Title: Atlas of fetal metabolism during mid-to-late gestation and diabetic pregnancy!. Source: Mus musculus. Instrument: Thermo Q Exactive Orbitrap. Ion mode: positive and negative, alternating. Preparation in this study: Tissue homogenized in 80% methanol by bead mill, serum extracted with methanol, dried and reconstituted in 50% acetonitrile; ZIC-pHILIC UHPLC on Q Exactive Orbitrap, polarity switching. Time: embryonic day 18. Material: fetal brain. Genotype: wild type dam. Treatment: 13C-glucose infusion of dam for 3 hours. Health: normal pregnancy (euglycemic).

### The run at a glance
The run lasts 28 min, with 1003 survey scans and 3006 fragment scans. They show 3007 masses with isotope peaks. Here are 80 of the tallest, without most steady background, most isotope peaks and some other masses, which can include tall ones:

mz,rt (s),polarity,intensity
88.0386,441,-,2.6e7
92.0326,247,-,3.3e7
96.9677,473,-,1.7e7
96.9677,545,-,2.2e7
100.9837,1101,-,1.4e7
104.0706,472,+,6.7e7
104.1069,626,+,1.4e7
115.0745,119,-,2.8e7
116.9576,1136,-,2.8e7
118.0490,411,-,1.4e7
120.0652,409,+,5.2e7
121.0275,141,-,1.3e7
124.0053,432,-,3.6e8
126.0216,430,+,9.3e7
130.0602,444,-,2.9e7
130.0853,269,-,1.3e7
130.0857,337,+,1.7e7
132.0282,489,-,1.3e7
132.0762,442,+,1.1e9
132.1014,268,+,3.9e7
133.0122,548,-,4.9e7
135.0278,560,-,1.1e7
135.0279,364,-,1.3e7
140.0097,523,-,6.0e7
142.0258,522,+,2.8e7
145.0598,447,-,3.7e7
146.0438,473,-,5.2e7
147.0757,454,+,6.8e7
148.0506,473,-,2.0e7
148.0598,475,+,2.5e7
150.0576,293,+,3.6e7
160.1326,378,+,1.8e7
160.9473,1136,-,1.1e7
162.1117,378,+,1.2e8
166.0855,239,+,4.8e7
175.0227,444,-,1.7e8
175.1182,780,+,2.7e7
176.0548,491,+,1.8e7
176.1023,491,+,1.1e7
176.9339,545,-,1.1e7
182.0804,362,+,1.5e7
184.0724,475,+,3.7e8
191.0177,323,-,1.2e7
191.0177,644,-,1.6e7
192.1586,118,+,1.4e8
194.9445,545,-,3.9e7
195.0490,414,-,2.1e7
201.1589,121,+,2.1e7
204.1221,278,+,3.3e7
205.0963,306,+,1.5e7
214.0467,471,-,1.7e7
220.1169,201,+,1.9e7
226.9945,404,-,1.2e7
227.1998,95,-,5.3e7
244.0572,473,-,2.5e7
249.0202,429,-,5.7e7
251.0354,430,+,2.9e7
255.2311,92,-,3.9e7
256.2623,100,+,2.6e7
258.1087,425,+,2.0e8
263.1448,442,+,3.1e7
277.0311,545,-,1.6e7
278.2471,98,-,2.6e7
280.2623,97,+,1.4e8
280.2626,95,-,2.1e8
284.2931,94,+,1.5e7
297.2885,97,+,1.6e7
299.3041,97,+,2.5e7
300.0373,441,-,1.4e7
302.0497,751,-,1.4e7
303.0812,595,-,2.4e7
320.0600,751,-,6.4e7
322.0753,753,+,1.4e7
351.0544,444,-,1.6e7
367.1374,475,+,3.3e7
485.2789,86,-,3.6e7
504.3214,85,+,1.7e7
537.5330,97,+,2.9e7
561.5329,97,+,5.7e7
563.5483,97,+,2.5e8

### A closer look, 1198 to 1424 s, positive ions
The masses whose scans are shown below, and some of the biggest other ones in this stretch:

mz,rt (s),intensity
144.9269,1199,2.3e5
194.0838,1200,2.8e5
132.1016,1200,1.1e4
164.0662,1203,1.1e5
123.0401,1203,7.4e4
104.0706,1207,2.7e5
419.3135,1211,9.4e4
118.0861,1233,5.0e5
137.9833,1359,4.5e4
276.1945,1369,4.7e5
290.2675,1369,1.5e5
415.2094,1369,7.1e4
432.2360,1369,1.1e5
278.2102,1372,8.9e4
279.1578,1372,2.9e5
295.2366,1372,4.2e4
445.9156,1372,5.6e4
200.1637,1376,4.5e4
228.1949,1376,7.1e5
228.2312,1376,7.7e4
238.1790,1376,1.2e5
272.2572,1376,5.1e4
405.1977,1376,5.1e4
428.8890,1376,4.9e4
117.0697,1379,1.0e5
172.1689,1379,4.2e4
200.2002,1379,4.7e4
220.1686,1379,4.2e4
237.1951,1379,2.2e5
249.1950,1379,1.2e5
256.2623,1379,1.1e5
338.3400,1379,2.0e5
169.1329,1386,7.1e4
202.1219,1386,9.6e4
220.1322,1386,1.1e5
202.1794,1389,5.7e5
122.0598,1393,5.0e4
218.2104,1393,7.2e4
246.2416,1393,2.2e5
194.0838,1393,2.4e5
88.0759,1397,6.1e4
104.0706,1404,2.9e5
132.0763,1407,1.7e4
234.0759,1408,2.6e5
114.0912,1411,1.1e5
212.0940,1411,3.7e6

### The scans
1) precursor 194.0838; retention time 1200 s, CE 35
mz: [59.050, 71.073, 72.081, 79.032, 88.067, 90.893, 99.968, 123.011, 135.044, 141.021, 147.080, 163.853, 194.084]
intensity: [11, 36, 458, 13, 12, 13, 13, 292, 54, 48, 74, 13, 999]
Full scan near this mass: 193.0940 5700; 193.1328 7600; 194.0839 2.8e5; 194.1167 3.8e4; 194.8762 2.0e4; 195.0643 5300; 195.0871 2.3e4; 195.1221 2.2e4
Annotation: Tentative composition C7H16NO3S+. (p = 0.77).
Peaks: 72.081 C4H10N+; 123.011 C3H7O3S+; 194.084 C7H16NO3S+ precursor

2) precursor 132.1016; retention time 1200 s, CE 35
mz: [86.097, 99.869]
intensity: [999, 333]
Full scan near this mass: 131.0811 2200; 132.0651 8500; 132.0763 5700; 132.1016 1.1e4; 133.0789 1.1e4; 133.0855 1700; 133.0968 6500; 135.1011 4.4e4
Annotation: C6H14NO2+; most likely C6H13NO2 as [M+H]+. No structure assigned. (p = 0.93) Class: Carboxylic acids and derivatives. A better scan would help confirm this. The spectrum may be mixed.
Structure candidates for C6H13NO2 [M+H]+, most likely first: Leucine, CC(C)CC(N)C(=O)O: 45%; Isoleucine, CCC(C)C(N)C(=O)O: 6%; none of these: 49%
Peaks: 86.097 C5H12N+

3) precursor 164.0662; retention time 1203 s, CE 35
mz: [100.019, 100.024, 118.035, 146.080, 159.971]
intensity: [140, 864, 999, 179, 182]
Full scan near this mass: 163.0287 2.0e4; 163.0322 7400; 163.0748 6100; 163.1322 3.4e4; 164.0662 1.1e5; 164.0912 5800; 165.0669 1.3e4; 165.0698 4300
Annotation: Reads as magnesium adduct ion (MgC6H10N3O+). A better scan would help confirm this. (p = 0.88)

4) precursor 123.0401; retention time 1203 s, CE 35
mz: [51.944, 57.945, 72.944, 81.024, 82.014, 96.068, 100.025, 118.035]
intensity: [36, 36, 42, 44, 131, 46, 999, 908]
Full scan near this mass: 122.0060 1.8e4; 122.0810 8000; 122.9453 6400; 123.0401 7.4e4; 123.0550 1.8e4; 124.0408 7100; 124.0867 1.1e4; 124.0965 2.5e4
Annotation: Reads as magnesium adduct ion (MgC4H7N2O+). (p = 0.89)

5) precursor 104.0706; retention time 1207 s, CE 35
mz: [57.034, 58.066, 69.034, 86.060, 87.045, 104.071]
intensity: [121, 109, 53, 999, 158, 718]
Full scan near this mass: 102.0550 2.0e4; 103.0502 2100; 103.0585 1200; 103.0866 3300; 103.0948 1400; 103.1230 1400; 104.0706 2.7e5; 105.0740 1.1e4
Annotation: [M+H]+ of C4H9NO2; a weak lead is 3-aminoisobutanoic acid, CC(CN)C(=O)O or something close to it. (p = 0.57).
Structure candidates for C4H9NO2 [M+H]+, most likely first: 3-aminoisobutanoic acid, CC(CN)C(=O)O: 28%; none of these: 72%
Peaks: 57.034 C3H5O+; 58.066 C3H8N+; 69.034 C4H5O+; 86.060 C4H8NO+; 87.045 C4H7O2+; 104.071 C4H10NO2+ precursor

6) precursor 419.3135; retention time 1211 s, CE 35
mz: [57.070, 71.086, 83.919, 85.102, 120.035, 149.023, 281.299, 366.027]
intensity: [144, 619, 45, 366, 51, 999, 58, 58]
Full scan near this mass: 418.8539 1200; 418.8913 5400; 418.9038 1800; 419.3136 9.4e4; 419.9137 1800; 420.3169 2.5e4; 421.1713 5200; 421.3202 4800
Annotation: Tentative formulas, best first: C26H43O4+ 0.89. Under C26H43O4+: assigned ions: 149.023 C8H5O3+, 85.102 C6H13+, 71.086 C5H11+, 57.070 C4H9+. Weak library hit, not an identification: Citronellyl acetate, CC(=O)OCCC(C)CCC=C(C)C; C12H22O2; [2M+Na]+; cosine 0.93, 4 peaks.

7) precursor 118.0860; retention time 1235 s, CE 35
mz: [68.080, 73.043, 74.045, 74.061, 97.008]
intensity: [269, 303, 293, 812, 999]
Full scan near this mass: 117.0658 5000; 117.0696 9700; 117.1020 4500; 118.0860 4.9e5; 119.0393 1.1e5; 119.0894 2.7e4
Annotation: Tentative composition C5H12NO2+. Much of the strong signal is not assigned to this ion.

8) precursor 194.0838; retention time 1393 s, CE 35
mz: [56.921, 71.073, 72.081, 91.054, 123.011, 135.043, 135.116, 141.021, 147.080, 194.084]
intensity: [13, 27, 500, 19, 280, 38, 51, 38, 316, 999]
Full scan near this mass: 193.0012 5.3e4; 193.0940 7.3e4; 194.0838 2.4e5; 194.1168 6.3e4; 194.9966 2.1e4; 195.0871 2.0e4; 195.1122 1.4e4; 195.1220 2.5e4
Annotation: Tentative composition C7H16NO3S+. (p = 0.77).
Peaks: 72.081 C4H10N+; 123.011 C3H7O3S+; 194.084 C7H16NO3S+ precursor

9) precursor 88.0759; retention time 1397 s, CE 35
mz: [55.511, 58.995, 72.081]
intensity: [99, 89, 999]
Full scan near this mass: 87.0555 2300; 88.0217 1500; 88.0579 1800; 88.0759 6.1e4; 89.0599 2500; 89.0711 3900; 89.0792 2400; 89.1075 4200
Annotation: Ion formula C4H10NO+; adduct and structure open. A better scan would help confirm this.

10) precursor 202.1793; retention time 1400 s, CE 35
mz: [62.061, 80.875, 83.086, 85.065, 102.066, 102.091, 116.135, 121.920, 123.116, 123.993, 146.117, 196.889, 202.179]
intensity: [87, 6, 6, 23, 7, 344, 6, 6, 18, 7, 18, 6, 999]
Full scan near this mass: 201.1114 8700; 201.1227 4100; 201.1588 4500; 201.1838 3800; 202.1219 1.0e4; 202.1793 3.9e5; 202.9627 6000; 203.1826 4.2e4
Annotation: [M+H]+ of C11H23NO2, probably 4-Hydroxy-1-(2-hydroxyethyl)-2,2,6,6-tetramethylpiperidine, CC1(C)CC(O)CC(C)(C)N1CCO. (p = 0.78). Class: Piperidines.
Structure candidates for C11H23NO2 [M+H]+, most likely first: 4-Hydroxy-1-(2-hydroxyethyl)-2,2,6,6-tetramethylpiperidine, CC1(C)CC(O)CC(C)(C)N1CCO: 78%; 1-(2-hydroxyethyl)-2,2,5,6-tetramethylpiperidin-4-ol, CC1C(O)CC(C)(C)N(CCO)C1C: 4%; 1-(2-hydroxyethyl)-2,2,5,5-tetramethylpiperidin-4-ol, CC1(C)CN(CCO)C(C)(C)CC1O: 4%; none of these: 14%
Peaks: 62.061 C2H8NO+; 85.065 C5H9O+; 102.091 C5H12NO+; 123.116 C9H15+; 146.117 C7H16NO2+; 202.179 C11H24NO2+ precursor

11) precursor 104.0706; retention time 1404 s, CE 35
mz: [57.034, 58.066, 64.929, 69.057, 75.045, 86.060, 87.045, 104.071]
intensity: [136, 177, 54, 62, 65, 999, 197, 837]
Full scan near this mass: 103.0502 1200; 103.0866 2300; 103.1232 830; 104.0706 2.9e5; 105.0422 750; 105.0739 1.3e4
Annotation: Tentatively 3-aminoisobutanoic acid, CC(CN)C(=O)O (C4H9NO2, [M+H]+). (p = 0.61).
Structure candidates for C4H9NO2 [M+H]+, most likely first: 3-aminoisobutanoic acid, CC(CN)C(=O)O: 61%; none of these: 39%
Peaks: 57.034 C3H5O+; 58.066 C3H8N+; 75.045 C3H7O2+; 86.060 C4H8NO+; 87.045 C4H7O2+; 104.071 C4H10NO2+ precursor

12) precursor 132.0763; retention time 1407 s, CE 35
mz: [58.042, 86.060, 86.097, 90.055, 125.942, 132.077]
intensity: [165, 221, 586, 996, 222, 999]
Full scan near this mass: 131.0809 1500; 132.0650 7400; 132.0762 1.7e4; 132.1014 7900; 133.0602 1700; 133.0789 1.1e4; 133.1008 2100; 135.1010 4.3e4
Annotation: Fragments with one fitting formula: 90.055 C3H8NO2+, 86.060 C4H8NO+. The spectrum may be mixed.

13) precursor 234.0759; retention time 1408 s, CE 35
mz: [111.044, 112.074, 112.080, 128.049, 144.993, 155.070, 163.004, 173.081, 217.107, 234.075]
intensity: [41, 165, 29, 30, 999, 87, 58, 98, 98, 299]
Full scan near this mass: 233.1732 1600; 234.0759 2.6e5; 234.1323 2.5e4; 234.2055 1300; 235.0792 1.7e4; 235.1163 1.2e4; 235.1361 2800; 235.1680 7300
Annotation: Tentatively C[N+](C)(CCO)CCCS(=O)(=O)[O-] (C7H17NO4S, [M+Na]+). (p = 0.59).
Structure candidates for C7H17NO4S [M+Na]+, most likely first: C[N+](C)(CCO)CCCS(=O)(=O)[O-]: 59%; none of these: 41%
Peaks: 111.044 C6H7O2+; 112.074 C4H11NNaO+; 144.993 C3H6NaO3S+; 163.004 C3H8NaO4S+; 234.075 C7H17NNaO4S+ precursor

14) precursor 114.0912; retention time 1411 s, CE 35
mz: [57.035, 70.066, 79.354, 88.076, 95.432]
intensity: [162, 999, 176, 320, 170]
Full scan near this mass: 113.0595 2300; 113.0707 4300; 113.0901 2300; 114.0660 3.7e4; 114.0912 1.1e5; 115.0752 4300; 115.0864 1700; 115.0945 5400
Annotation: C6H12NO+; most likely C6H11NO as [M+H]+. No structure assigned. (p = 0.77).
Structure candidates for C6H11NO [M+H]+, most likely first: 2,4,5-trimethyl-2,5-dihydro-1,3-oxazole, CC1=NC(C)OC1C: 14%; none of these: 86%
Peaks: 70.066 C4H8N+; 88.076 C4H10NO+

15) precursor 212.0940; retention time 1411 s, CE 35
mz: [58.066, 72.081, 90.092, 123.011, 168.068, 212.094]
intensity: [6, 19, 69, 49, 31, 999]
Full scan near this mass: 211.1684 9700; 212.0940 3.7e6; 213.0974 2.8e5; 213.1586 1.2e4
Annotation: Ion formula C7H18NO4S+; adduct and structure open. (p = 1.00). Class: Organic sulfonic acids and derivatives.
Peaks: 58.066 C3H8N+; 72.081 C4H10N+; 90.092 C4H12NO+; 123.011 C3H7O3S+; 168.068 C5H14NO3S+; 212.094 C7H18NO4S+ precursor

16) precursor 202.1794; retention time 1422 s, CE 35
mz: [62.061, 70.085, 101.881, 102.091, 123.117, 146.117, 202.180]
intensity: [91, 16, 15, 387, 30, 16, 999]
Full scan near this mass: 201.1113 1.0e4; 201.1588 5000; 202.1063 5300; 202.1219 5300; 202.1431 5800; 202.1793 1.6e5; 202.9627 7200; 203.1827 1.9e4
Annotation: [M+H]+ of C11H23NO2, probably 4-Hydroxy-1-(2-hydroxyethyl)-2,2,6,6-tetramethylpiperidine, CC1(C)CC(O)CC(C)(C)N1CCO. (p = 0.78). Class: Piperidines.
Structure candidates for C11H23NO2 [M+H]+, most likely first: 4-Hydroxy-1-(2-hydroxyethyl)-2,2,6,6-tetramethylpiperidine, CC1(C)CC(O)CC(C)(C)N1CCO: 78%; 1-(2-hydroxyethyl)-2,2,5,6-tetramethylpiperidin-4-ol, CC1C(O)CC(C)(C)N(CCO)C1C: 4%; 1-(2-hydroxyethyl)-2,2,5,5-tetramethylpiperidin-4-ol, CC1(C)CN(CCO)C(C)(C)CC1O: 4%; none of these: 14%
Peaks: 62.061 C2H8NO+; 102.091 C5H12NO+; 123.117 C9H15+; 146.117 C7H16NO2+; 202.180 C11H24NO2+ precursor

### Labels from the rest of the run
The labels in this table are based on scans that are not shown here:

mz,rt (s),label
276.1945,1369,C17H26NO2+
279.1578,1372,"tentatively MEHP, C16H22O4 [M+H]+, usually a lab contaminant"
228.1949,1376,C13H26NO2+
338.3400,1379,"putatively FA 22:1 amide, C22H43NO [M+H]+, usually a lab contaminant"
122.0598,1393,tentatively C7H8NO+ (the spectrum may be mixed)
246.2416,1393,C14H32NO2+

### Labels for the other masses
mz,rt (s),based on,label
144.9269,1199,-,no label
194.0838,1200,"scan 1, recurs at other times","tentatively C7H16NO3S+ (perhaps background, or a peak's tail)"
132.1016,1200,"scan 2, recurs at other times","probably C6H13NO2 [M+H]+ (the spectrum may be mixed) (perhaps background, or a peak's tail)"
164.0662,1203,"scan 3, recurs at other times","probably a magnesium adduct ion (perhaps background, or a peak's tail)"
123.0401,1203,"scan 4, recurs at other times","probably a magnesium adduct ion (perhaps background, or a peak's tail)"
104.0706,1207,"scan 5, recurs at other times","tentatively 3-aminoisobutanoic acid or an isomer, C4H9NO2 [M+H]+ (perhaps background, or a peak's tail)"
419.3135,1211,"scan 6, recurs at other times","no label (perhaps background, or a peak's tail)"
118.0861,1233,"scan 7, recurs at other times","tentatively C5H12NO2+ (the spectrum may be mixed) (perhaps background, or a peak's tail)"
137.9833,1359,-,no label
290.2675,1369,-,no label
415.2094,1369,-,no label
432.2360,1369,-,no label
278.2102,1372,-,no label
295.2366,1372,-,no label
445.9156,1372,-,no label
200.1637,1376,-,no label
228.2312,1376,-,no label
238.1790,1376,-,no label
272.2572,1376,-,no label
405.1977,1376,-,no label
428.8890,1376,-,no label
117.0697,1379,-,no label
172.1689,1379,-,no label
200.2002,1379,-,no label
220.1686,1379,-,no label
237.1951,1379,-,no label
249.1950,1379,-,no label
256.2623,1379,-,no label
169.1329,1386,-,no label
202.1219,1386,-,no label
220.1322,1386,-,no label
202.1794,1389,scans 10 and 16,"likely 4-Hydroxy-1-(2-hydroxyethyl)-2,2,6,6-tetramethylpiperidine, C11H23NO2 [M+H]+, usually a lab contaminant"
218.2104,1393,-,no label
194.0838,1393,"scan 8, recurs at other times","tentatively C7H16NO3S+ (perhaps background, or a peak's tail)"
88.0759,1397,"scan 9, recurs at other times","probably C4H10NO+ (perhaps background, or a peak's tail)"
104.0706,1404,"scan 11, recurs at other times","tentatively 3-aminoisobutanoic acid, C4H9NO2 [M+H]+ (perhaps background, or a peak's tail)"
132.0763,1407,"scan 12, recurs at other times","no label (perhaps background, or a peak's tail)"
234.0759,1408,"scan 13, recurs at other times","tentatively C[N+](C)(CCO)CCCS(=O)(=O)[O-], C7H17NO4S [M+Na]+, usually a lab contaminant (perhaps background, or a peak's tail)"
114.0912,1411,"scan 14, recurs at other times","probably C6H11NO [M+H]+ (perhaps background, or a peak's tail)"
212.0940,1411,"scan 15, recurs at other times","C7H18NO4S+ (perhaps background, or a peak's tail)"